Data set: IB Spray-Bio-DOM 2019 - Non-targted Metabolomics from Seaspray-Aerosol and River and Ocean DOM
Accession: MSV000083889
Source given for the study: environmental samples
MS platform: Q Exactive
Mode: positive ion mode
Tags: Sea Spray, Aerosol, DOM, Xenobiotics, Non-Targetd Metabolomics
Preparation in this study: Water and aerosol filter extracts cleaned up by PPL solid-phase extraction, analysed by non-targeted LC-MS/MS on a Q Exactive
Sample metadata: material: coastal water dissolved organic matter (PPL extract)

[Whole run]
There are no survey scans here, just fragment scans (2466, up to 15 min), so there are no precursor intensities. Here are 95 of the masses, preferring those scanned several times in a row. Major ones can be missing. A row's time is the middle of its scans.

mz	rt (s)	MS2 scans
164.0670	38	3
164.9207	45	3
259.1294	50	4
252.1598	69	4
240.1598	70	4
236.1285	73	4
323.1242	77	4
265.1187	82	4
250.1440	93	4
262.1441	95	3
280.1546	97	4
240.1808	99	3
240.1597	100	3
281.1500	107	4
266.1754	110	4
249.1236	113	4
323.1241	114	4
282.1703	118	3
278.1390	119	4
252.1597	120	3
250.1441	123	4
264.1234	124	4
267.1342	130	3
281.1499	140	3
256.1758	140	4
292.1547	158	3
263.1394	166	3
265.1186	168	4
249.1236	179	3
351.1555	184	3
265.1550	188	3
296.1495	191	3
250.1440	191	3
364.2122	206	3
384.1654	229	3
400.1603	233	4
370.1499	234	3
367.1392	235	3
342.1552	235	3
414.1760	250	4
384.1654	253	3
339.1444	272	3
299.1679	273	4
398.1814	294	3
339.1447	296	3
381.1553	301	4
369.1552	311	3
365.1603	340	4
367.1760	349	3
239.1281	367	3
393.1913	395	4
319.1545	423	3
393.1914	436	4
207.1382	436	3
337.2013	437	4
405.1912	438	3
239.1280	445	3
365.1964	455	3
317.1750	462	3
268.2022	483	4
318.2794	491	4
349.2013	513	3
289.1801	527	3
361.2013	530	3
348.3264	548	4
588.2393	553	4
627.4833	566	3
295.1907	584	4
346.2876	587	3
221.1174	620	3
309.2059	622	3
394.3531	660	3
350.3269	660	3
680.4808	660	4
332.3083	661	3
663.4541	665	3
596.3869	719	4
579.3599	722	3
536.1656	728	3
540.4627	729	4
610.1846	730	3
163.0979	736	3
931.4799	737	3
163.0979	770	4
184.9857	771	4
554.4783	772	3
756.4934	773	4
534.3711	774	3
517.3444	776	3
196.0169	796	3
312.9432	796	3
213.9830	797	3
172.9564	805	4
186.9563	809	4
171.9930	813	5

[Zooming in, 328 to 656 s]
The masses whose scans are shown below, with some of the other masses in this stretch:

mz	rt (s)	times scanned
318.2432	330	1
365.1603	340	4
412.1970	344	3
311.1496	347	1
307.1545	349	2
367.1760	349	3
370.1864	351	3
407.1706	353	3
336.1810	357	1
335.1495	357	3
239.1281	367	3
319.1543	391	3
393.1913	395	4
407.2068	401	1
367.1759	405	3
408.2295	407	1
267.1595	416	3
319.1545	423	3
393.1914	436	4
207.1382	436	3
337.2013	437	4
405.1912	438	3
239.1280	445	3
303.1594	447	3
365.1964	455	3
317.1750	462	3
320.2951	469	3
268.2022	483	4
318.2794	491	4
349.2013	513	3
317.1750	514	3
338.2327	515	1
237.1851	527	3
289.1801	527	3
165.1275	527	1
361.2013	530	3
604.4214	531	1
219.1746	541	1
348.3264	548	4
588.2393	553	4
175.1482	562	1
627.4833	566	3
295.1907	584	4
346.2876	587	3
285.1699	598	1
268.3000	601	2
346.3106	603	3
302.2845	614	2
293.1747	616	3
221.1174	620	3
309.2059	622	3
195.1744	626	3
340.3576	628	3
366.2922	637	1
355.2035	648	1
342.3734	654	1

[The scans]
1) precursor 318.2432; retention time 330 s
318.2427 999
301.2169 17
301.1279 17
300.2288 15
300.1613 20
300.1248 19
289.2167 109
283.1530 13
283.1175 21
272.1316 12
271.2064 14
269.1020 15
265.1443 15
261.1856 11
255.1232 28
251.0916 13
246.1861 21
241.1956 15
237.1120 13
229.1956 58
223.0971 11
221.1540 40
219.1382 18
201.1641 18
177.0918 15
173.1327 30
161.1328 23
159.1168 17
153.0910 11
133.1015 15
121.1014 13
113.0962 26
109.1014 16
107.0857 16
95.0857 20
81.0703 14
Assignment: C20H32NO2+; most likely C20H31NO2 as [M+H]+. No structure assigned. Confidence 0.79.
Assigned peaks: 318.2427 = C20H32NO2+ (precursor) | 301.2169 = C20H29O2+ (NH3 lost) | 289.2167 = C19H29O2+ (CH3N lost) | 271.2064 = C19H27O+ (CH5NO lost) | 261.1856 = C17H25O2+ (C3H7N lost) | 246.1861 = C16H24NO+ (C4H8O lost) | 241.1956 = C18H25+ (C2H7NO2 lost) | 229.1956 = C17H25+ (C3H7NO2 lost) | 221.1540 = C14H21O2+ (C6H11N lost) | 219.1382 = C14H19O2+ (C6H13N lost) | 201.1641 = C15H21+ | 177.0918 = C11H13O2+ | 173.1327 = C13H17+ | 161.1328 = C12H17+ | 159.1168 = C12H15+ | 153.0910 = C9H13O2+ | 133.1015 = C10H13+ | 121.1014 = C9H13+ | 113.0962 = C7H13O+ | 109.1014 = C8H13+ | 107.0857 = C8H11+ | 95.0857 = C7H11+ | 81.0703 = C6H9+

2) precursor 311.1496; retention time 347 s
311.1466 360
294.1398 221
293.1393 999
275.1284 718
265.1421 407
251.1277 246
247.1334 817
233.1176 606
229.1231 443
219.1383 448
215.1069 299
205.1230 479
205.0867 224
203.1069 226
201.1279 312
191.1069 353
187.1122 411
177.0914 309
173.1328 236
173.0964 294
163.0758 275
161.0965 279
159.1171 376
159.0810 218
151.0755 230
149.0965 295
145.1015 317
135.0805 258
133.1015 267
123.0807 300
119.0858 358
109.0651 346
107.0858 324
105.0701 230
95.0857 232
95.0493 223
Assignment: Level 3: related to the [M+H]+ ion of Artemisitene, C=C1C(=O)OC2OC3(C)CCC4C(C)CCC1C24OO3, with +CH2O (+30.0106 Da). Formula C16H22O6, [M+H]+. The link is tentative.
Assigned peaks: 311.1466 = C16H23O6+ (precursor) | 293.1393 = C16H21O5+ (H2O lost) | 275.1284 = C16H19O4+ (2 H2O lost) | 247.1334 = C15H19O3+ (CH2O2 + H2O lost) | 233.1176 = C14H17O3+ (C2H6O3 lost) | 229.1231 = C15H17O2+ | 219.1383 = C14H19O2+ (C2H4O4 lost) | 215.1069 = C14H15O2+ | 205.1230 = C13H17O2+ | 205.0867 = C12H13O3+ | 203.1069 = C13H15O2+ | 201.1279 = C14H17O+ | 191.1069 = C12H15O2+ | 187.1122 = C13H15O+ | 177.0914 = C11H13O2+ | 173.0964 = C12H13O+ | 161.0965 = C11H13O+ | 159.0810 = C11H11O+ | 151.0755 = C9H11O2+ | 149.0965 = C10H13O+ | 145.1015 = C11H13+ | 135.0805 = C9H11O+ | 133.1015 = C10H13+ | 123.0807 = C8H11O+ | 119.0858 = C9H11+ | 105.0701 = C8H9+ | 95.0857 = C7H11+

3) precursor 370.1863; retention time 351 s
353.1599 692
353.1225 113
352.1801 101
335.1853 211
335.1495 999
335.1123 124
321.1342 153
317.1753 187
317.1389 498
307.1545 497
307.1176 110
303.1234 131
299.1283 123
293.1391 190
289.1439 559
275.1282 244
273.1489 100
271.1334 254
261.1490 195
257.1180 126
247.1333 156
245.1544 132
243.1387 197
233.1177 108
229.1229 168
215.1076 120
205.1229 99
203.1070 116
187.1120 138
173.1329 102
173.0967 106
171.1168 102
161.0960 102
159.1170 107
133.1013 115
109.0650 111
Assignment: C18H28NO7+; most likely C18H24O7 as [M+NH4]+. No structure assigned. Confidence 0.98.
Assigned peaks: 353.1599 = C18H25O7+ (NH3 lost) | 335.1495 = C18H23O6+ (H2O + NH3 lost) | 321.1342 = C17H21O6+ | 317.1389 = C18H21O5+ (2 H2O + NH3 lost) | 307.1545 = C17H23O5+ (CH5NO2 lost) | 307.1176 = C16H19O6+ | 303.1234 = C17H19O5+ | 299.1283 = C18H19O4+ | 293.1391 = C16H21O5+ (C2H7NO2 lost) | 289.1439 = C17H21O4+ | 275.1282 = C16H19O4+ | 273.1489 = C17H21O3+ | 271.1334 = C17H19O3+ | 261.1490 = C16H21O3+ | 257.1180 = C16H17O3+ | 247.1333 = C15H19O3+ | 245.1544 = C16H21O2+ | 243.1387 = C16H19O2+ | 233.1177 = C14H17O3+ | 229.1229 = C15H17O2+ | 205.1229 = C13H17O2+ | 203.1070 = C13H15O2+ | 187.1120 = C13H15O+ | 173.1329 = C13H17+ | 173.0967 = C12H13O+ | 171.1168 = C13H15+ | 161.0960 = C11H13O+ | 159.1170 = C12H15+ | 133.1013 = C10H13+ | 109.0650 = C7H9O+

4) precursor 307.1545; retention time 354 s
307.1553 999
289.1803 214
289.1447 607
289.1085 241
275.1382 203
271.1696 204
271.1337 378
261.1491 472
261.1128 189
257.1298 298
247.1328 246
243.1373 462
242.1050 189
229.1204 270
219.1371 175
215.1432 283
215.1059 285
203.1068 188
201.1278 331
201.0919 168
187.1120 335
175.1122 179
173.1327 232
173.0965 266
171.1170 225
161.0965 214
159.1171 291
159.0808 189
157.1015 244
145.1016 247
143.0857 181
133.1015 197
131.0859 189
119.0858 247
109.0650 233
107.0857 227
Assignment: C17H23O5+; most likely C17H22O5 as [M+H]+. No structure assigned. Confidence 0.77.
Assigned peaks: 307.1553 = C17H23O5+ (precursor) | 289.1447 = C17H21O4+ (H2O lost) | 271.1337 = C17H19O3+ (2 H2O lost) | 261.1491 = C16H21O3+ (CH2O2 lost) | 261.1128 = C15H17O4+ (C2H6O lost) | 247.1328 = C15H19O3+ (C2H4O2 lost) | 243.1373 = C16H19O2+ (CH2O2 + H2O lost) | 215.1432 = C15H19O+ (C2H4O4 lost) | 215.1059 = C14H15O2+ (C3H8O3 lost) | 203.1068 = C13H15O2+ | 201.1278 = C14H17O+ | 201.0919 = C13H13O2+ | 187.1120 = C13H15O+ | 175.1122 = C12H15O+ | 173.1327 = C13H17+ | 173.0965 = C12H13O+ | 171.1170 = C13H15+ | 161.0965 = C11H13O+ | 159.1171 = C12H15+ | 159.0808 = C11H11O+ | 157.1015 = C12H13+ | 145.1016 = C11H13+ | 143.0857 = C11H11+ | 133.1015 = C10H13+ | 131.0859 = C10H11+ | 119.0858 = C9H11+ | 109.0650 = C7H9O+ | 107.0857 = C8H11+

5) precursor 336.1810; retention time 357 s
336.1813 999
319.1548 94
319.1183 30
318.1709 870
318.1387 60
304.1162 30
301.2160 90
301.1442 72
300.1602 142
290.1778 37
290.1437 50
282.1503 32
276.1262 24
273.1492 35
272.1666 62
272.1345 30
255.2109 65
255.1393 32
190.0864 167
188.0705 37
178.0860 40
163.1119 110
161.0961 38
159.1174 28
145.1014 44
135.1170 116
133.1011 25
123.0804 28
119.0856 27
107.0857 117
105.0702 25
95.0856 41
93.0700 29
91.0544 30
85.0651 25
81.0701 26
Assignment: Ion formula C18H26NO5+; adduct and structure open. Confidence 1.00.
Assigned peaks: 336.1813 = C18H26NO5+ (precursor) | 319.1548 = C18H23O5+ (NH3 lost) | 318.1709 = C18H24NO4+ (H2O lost) | 301.1442 = C18H21O4+ (H2O + NH3 lost) | 300.1602 = C18H22NO3+ (2 H2O lost) | 190.0864 = C11H12NO2+ | 188.0705 = C11H10NO2+ | 178.0860 = C10H12NO2+ | 163.1119 = C11H15O+ | 161.0961 = C11H13O+ | 145.1014 = C11H13+ | 135.1170 = C10H15+ | 107.0857 = C8H11+ | 95.0856 = C7H11+

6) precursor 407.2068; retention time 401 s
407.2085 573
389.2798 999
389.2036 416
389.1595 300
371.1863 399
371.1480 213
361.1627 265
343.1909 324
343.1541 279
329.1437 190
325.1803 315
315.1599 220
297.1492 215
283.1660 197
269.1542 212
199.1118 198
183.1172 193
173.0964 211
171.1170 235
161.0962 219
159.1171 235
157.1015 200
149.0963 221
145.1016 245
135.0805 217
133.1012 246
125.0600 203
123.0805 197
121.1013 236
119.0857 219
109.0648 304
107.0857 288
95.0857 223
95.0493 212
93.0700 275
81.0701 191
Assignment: Tentative composition C22H31O7+. A better scan would help confirm this. Confidence 0.85.
Assigned peaks: 407.2085 = C22H31O7+ (precursor) | 371.1863 = C22H27O5+ (2 H2O lost) | 343.1909 = C21H27O4+ (CH2O2 + H2O lost) | 343.1541 = C20H23O5+ | 325.1803 = C21H25O3+ | 315.1599 = C19H23O4+ (C3H8O3 lost) | 297.1492 = C19H21O3+ | 269.1542 = C18H21O2+ | 199.1118 = C14H15O+ | 183.1172 = C14H15+ | 173.0964 = C12H13O+ | 171.1170 = C13H15+ | 161.0962 = C11H13O+ | 159.1171 = C12H15+ | 157.1015 = C12H13+ | 149.0963 = C10H13O+ | 145.1016 = C11H13+ | 135.0805 = C9H11O+ | 133.1012 = C10H13+ | 125.0600 = C7H9O2+ | 123.0805 = C8H11O+ | 121.1013 = C9H13+ | 119.0857 = C9H11+ | 109.0648 = C7H9O+ | 107.0857 = C8H11+ | 95.0857 = C7H11+ | 95.0493 = C6H7O+ | 93.0700 = C7H9+ | 81.0701 = C6H9+

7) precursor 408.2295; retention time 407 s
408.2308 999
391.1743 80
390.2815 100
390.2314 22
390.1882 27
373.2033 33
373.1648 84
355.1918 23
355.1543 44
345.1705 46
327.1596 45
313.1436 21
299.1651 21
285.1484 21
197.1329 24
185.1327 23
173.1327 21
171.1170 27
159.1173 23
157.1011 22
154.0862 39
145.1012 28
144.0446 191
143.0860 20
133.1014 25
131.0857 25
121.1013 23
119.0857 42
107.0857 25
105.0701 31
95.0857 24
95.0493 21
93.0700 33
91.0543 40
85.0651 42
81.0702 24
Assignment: By mass alone: 173.1327 C13H17+, 171.1170 C13H15+, 159.1173 C12H15+, 157.1011 C12H13+, 154.0862 C8H12NO2+, 145.1012 C11H13+, 143.0860 C11H11+, 133.1014 C10H13+, 131.0857 C10H11+, 121.1013 C9H13+, 119.0857 C9H11+, 107.0857 C8H11+, 105.0701 C8H9+, 95.0857 C7H11+, 95.0493 C6H7O+, 93.0700 C7H9+, 91.0543 C7H7+, 85.0651 C5H9O+, 81.0702 C6H9+. No confident formula. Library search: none.

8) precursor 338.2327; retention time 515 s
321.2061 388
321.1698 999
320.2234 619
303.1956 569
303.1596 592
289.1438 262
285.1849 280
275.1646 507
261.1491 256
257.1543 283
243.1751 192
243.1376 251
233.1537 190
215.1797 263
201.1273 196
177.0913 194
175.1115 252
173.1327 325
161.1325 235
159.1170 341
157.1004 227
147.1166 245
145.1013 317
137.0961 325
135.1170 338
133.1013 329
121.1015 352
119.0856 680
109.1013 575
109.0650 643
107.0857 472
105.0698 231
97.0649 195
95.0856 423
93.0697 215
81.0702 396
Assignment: Mass differences fit NH3 to 321.2061, H2O to 320.2234, H2O + NH3 to 303.1956. By mass alone: 173.1327 C13H17+, 161.1325 C12H17+, 159.1170 C12H15+, 147.1166 C11H15+, 145.1013 C11H13+, 137.0961 C9H13O+, 135.1170 C10H15+, 133.1013 C10H13+, 121.1015 C9H13+, 119.0856 C9H11+, 109.1013 C8H13+, 109.0650 C7H9O+, 107.0857 C8H11+, 105.0698 C8H9+, 97.0649 C6H9O+, 95.0856 C7H11+, 93.0697 C7H9+, 81.0702 C6H9+. No confident formula. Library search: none.

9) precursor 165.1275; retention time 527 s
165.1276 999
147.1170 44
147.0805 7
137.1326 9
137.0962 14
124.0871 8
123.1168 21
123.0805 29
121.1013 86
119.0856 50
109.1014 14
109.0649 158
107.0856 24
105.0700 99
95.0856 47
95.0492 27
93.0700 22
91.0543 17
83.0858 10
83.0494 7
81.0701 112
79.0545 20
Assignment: Ion formula C11H17O+; adduct and structure open. Confidence 1.00.
Assigned peaks: 165.1276 = C11H17O+ (precursor) | 147.1170 = C11H15+ (H2O lost) | 137.1326 = C10H17+ (CO lost) | 137.0962 = C9H13O+ (C2H4 lost) | 123.1168 = C9H15+ (C2H2O lost) | 123.0805 = C8H11O+ (C3H6 lost) | 121.1013 = C9H13+ (C2H4O lost) | 119.0856 = C9H11+ (C2H6O lost) | 109.1014 = C8H13+ (C3H4O lost) | 109.0649 = C7H9O+ (C4H8 lost) | 107.0856 = C8H11+ (C3H6O lost) | 105.0700 = C8H9+ (C3H8O lost) | 95.0856 = C7H11+ (C4H6O lost) | 95.0492 = C6H7O+ (C5H10 lost) | 93.0700 = C7H9+ (C4H8O lost) | 91.0543 = C7H7+ (C4H10O lost) | 83.0858 = C6H11+ (C5H6O lost) | 83.0494 = C5H7O+ (C6H10 lost) | 81.0701 = C6H9+ (C5H8O lost) | 79.0545 = C6H7+ (C5H10O lost)

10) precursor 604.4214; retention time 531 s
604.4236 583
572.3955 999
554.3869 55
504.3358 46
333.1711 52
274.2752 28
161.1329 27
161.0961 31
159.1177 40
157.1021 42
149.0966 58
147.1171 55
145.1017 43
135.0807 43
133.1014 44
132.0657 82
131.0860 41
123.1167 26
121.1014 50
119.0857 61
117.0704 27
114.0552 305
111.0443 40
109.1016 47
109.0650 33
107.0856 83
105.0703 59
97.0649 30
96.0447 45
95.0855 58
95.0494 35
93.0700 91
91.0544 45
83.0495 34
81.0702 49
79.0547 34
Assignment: Ion formula C35H58NO7+; adduct and structure open. Confidence 0.99.
Assigned peaks: 604.4236 = C35H58NO7+ (precursor) | 572.3955 = C34H54NO6+ (CH4O lost) | 159.1177 = C12H15+ | 157.1021 = C12H13+ | 149.0966 = C10H13O+ | 147.1171 = C11H15+ | 145.1017 = C11H13+ | 135.0807 = C9H11O+ | 133.1014 = C10H13+ | 132.0657 = C5H10NO3+ | 131.0860 = C10H11+ | 121.1014 = C9H13+ | 119.0857 = C9H11+ | 114.0552 = C5H8NO2+ | 111.0443 = C6H7O2+ | 109.1016 = C8H13+ | 107.0856 = C8H11+ | 105.0703 = C8H9+ | 96.0447 = C5H6NO+ | 95.0855 = C7H11+ | 93.0700 = C7H9+ | 91.0544 = C7H7+ | 81.0702 = C6H9+

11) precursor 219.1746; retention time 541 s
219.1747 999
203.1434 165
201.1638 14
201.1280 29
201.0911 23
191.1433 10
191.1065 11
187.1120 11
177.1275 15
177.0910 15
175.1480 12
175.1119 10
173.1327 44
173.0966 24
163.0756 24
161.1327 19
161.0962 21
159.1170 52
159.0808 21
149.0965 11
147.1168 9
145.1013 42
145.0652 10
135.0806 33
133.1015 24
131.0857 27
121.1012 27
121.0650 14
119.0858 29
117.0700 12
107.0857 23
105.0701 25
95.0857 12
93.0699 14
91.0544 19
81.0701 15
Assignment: Ion formula C15H23O+; adduct and structure open. Confidence 1.00.
Assigned peaks: 219.1747 = C15H23O+ (precursor) | 203.1434 = C14H19O+ (CH4 lost) | 201.1638 = C15H21+ (H2O lost) | 191.1433 = C13H19O+ (C2H4 lost) | 177.1275 = C12H17O+ (C3H6 lost) | 175.1480 = C13H19+ (C2H4O lost) | 175.1119 = C12H15O+ (C3H8 lost) | 173.1327 = C13H17+ (C2H6O lost) | 161.1327 = C12H17+ (C3H6O lost) | 161.0962 = C11H13O+ (C4H10 lost) | 159.1170 = C12H15+ (C3H8O lost) | 149.0965 = C10H13O+ (C5H10 lost) | 147.1168 = C11H15+ (C4H8O lost) | 145.1013 = C11H13+ (C4H10O lost) | 135.0806 = C9H11O+ (C6H12 lost) | 133.1015 = C10H13+ (C5H10O lost) | 131.0857 = C10H11+ (C5H12O lost) | 121.1012 = C9H13+ (C6H10O lost) | 121.0650 = C8H9O+ (C7H14 lost) | 119.0858 = C9H11+ | 117.0700 = C9H9+ | 107.0857 = C8H11+ | 105.0701 = C8H9+ | 95.0857 = C7H11+ | 93.0699 = C7H9+ | 91.0544 = C7H7+ | 81.0701 = C6H9+

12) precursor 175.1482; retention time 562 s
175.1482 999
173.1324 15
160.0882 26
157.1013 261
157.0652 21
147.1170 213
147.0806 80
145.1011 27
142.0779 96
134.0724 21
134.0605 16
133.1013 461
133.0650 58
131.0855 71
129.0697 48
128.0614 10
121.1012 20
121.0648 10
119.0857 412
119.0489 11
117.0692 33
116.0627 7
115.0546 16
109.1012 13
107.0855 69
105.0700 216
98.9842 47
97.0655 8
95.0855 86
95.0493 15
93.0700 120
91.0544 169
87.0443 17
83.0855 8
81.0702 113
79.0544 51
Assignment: Ion formula C13H19+; adduct and structure open. Confidence 0.99.
Assigned peaks: 175.1482 = C13H19+ (precursor) | 147.1170 = C11H15+ (C2H4 lost) | 145.1011 = C11H13+ (C2H6 lost) | 133.1013 = C10H13+ (C3H6 lost) | 131.0855 = C10H11+ (C3H8 lost) | 121.1012 = C9H13+ (C4H6 lost) | 119.0857 = C9H11+ (C4H8 lost) | 117.0692 = C9H9+ (C4H10 lost) | 107.0855 = C8H11+ (C5H8 lost) | 105.0700 = C8H9+ (C5H10 lost) | 95.0855 = C7H11+ (C6H8 lost) | 93.0700 = C7H9+ (C6H10 lost) | 91.0544 = C7H7+ (C6H12 lost) | 81.0702 = C6H9+ (C7H10 lost) | 79.0544 = C6H7+ (C7H12 lost)

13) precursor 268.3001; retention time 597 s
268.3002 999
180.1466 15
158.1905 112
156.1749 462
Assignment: Ion formula C18H38N+; adduct and structure open. Confidence 1.00.
Assigned peaks: 268.3002 = C18H38N+ (precursor) | 158.1905 = C10H24N+ | 156.1749 = C10H22N+

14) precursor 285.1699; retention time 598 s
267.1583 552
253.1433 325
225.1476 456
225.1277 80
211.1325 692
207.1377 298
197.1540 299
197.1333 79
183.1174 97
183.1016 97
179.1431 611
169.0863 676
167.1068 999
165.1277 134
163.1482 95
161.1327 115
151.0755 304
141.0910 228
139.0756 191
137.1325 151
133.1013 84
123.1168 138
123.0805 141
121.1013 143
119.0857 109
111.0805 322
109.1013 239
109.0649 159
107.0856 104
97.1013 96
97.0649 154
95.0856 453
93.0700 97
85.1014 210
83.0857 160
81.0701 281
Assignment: C15H25O5+; most likely C15H24O5 as [M+H]+. No structure assigned. Confidence 0.91.
Assigned peaks: 253.1433 = C14H21O4+ (CH4O lost) | 211.1325 = C12H19O3+ (C3H6O2 lost) | 207.1377 = C13H19O2+ (C2H6O3 lost) | 197.1540 = C12H21O2+ (C3H4O3 lost) | 183.1174 = C14H15+ | 183.1016 = C10H15O3+ | 179.1431 = C12H19O+ | 169.0863 = C9H13O3+ | 167.1068 = C10H15O2+ | 165.1277 = C11H17O+ | 163.1482 = C12H19+ | 161.1327 = C12H17+ | 151.0755 = C9H11O2+ | 141.0910 = C8H13O2+ | 139.0756 = C8H11O2+ | 137.1325 = C10H17+ | 133.1013 = C10H13+ | 123.1168 = C9H15+ | 123.0805 = C8H11O+ | 121.1013 = C9H13+ | 119.0857 = C9H11+ | 111.0805 = C7H11O+ | 109.1013 = C8H13+ | 109.0649 = C7H9O+ | 107.0856 = C8H11+ | 97.1013 = C7H13+ | 97.0649 = C6H9O+ | 95.0856 = C7H11+ | 93.0700 = C7H9+ | 85.1014 = C6H13+ | 83.0857 = C6H11+ | 81.0701 = C6H9+

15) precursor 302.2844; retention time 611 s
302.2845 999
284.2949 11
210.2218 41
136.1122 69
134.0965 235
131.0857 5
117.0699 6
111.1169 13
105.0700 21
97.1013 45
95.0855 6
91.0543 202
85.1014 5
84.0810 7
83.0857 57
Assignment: Tentative composition C21H36N+. Confidence 0.88.
Assigned peaks: 302.2845 = C21H36N+ (precursor) | 210.2218 = C14H28N+ (C7H8 lost) | 136.1122 = C9H14N+ | 134.0965 = C9H12N+ | 111.1169 = C8H15+ | 105.0700 = C8H9+ | 97.1013 = C7H13+ | 91.0543 = C7H7+ | 83.0857 = C6H11+

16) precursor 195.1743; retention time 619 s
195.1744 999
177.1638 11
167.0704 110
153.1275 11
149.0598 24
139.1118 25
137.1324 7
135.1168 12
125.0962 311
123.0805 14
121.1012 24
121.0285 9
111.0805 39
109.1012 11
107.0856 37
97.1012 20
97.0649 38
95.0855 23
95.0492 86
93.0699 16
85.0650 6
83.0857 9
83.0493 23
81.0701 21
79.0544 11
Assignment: C13H23O+; most likely C13H22O as [M+H]+. No structure assigned. Confidence 0.95.
Assigned peaks: 195.1744 = C13H23O+ (precursor) | 139.1118 = C9H15O+ (C4H8 lost) | 125.0962 = C8H13O+ (C5H10 lost) | 123.0805 = C8H11O+ (C5H12 lost) | 121.1012 = C9H13+ (C4H10O lost) | 111.0805 = C7H11O+ (C6H12 lost) | 107.0856 = C8H11+ (C5H12O lost) | 97.1012 = C7H13+ (C6H10O lost) | 97.0649 = C6H9O+ (C7H14 lost) | 95.0855 = C7H11+ | 95.0492 = C6H7O+ | 93.0699 = C7H9+ | 83.0493 = C5H7O+ | 81.0701 = C6H9+

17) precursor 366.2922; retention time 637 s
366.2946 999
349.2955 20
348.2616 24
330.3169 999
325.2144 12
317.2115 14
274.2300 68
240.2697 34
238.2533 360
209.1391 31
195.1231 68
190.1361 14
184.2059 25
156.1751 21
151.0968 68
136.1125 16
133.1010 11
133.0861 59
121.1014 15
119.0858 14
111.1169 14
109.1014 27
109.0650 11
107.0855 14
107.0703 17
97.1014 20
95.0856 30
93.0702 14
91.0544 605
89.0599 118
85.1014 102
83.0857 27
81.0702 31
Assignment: C23H41ClN+; most likely C23H40ClN as [M+H]+. No structure assigned. Confidence 0.92. Class: Benzene and substituted derivatives.
Assigned peaks: 366.2946 = C23H41ClN+ (precursor) | 330.3169 = C23H40N+ (HCl lost) | 274.2300 = C16H33ClN+ (C7H8 lost) | 238.2533 = C16H32N+ | 91.0544 = C7H7+ | 85.1014 = C6H13+

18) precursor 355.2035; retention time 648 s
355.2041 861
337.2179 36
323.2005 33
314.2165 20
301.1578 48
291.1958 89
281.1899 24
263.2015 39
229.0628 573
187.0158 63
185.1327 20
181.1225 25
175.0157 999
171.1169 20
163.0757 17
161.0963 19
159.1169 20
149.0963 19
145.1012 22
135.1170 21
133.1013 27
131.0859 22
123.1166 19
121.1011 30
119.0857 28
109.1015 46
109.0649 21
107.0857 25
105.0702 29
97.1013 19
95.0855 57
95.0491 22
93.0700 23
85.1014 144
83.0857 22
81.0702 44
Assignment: C19H32O4P+; most likely C19H31O4P as [M+H]+. No structure assigned. Confidence 0.91. Class: Organic phosphoric acids and derivatives.
Assigned peaks: 355.2041 = C19H32O4P+ (precursor) | 229.0628 = C10H14O4P+ | 187.0158 = C7H8O4P+ | 175.0157 = C6H8O4P+ | 109.1015 = C8H13+ | 95.0855 = C7H11+ | 85.1014 = C6H13+ | 81.0702 = C6H9+

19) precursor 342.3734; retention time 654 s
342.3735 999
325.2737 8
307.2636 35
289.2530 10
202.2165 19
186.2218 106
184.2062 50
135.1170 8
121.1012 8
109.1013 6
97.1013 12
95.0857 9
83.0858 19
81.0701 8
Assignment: Tentative composition C22H48NO+. This spectrum alone may not be enough to confirm it. Confidence 0.61.
Assigned peaks: 342.3735 = C22H48NO+ (precursor) | 202.2165 = C12H28NO+ | 186.2218 = C12H28N+ | 184.2062 = C12H26N+ | 109.1013 = C8H13+ | 97.1013 = C7H13+ | 95.0857 = C7H11+ | 83.0858 = C6H11+ | 81.0701 = C6H9+
Candidates for C22H48NO [M]+, with the chance of each: 0.10 CCCCCCCCCC[N+](C)(C)CCCCCCCCCCO (in silico) | 0.03 decyl-(2-hydroxydecyl)-dimethylazanium, CCCCCCCCCC[N+](C)(C)CC(O)CCCCCCCC | 0.87 none of these

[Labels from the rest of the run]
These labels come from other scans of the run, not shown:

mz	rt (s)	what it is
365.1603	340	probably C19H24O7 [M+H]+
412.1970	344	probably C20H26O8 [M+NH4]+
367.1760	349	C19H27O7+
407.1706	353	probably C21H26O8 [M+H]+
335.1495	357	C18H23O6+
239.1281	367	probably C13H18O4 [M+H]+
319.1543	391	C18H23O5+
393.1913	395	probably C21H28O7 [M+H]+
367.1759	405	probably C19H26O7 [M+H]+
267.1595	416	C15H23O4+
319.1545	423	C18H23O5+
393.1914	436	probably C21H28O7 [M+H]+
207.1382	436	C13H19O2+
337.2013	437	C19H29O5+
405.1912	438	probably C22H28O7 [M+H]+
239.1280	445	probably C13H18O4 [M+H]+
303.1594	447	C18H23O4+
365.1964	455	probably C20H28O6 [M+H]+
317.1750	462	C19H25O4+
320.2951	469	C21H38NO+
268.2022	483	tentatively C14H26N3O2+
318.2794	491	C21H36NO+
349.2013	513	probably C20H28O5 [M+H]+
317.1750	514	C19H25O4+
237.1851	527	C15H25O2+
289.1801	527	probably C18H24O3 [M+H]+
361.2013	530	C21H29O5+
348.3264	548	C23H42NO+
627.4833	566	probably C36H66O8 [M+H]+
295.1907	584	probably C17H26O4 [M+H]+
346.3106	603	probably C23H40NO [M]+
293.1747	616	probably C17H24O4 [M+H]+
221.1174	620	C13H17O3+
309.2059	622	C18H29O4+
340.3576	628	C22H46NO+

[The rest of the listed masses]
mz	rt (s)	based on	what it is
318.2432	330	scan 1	probably C20H31NO2 [M+H]+
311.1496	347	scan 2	probably C16H22O6 [M+H]+
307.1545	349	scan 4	probably C17H22O5 [M+H]+
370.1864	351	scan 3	probably C18H24O7 [M+NH4]+
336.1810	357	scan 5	C18H26NO5+
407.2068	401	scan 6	tentatively C22H31O7+
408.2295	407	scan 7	no label
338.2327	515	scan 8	no label
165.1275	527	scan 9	C11H17O+
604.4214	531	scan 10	C35H58NO7+
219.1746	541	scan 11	C15H23O+
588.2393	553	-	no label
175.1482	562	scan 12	C13H19+
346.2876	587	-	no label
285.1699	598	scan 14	probably C15H24O5 [M+H]+
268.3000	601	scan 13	C18H38N+
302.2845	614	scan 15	tentatively C21H36N+
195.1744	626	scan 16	probably C13H22O [M+H]+
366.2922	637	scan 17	probably C23H40ClN [M+H]+
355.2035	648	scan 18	probably C19H31O4P [M+H]+
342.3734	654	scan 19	tentatively C22H48NO+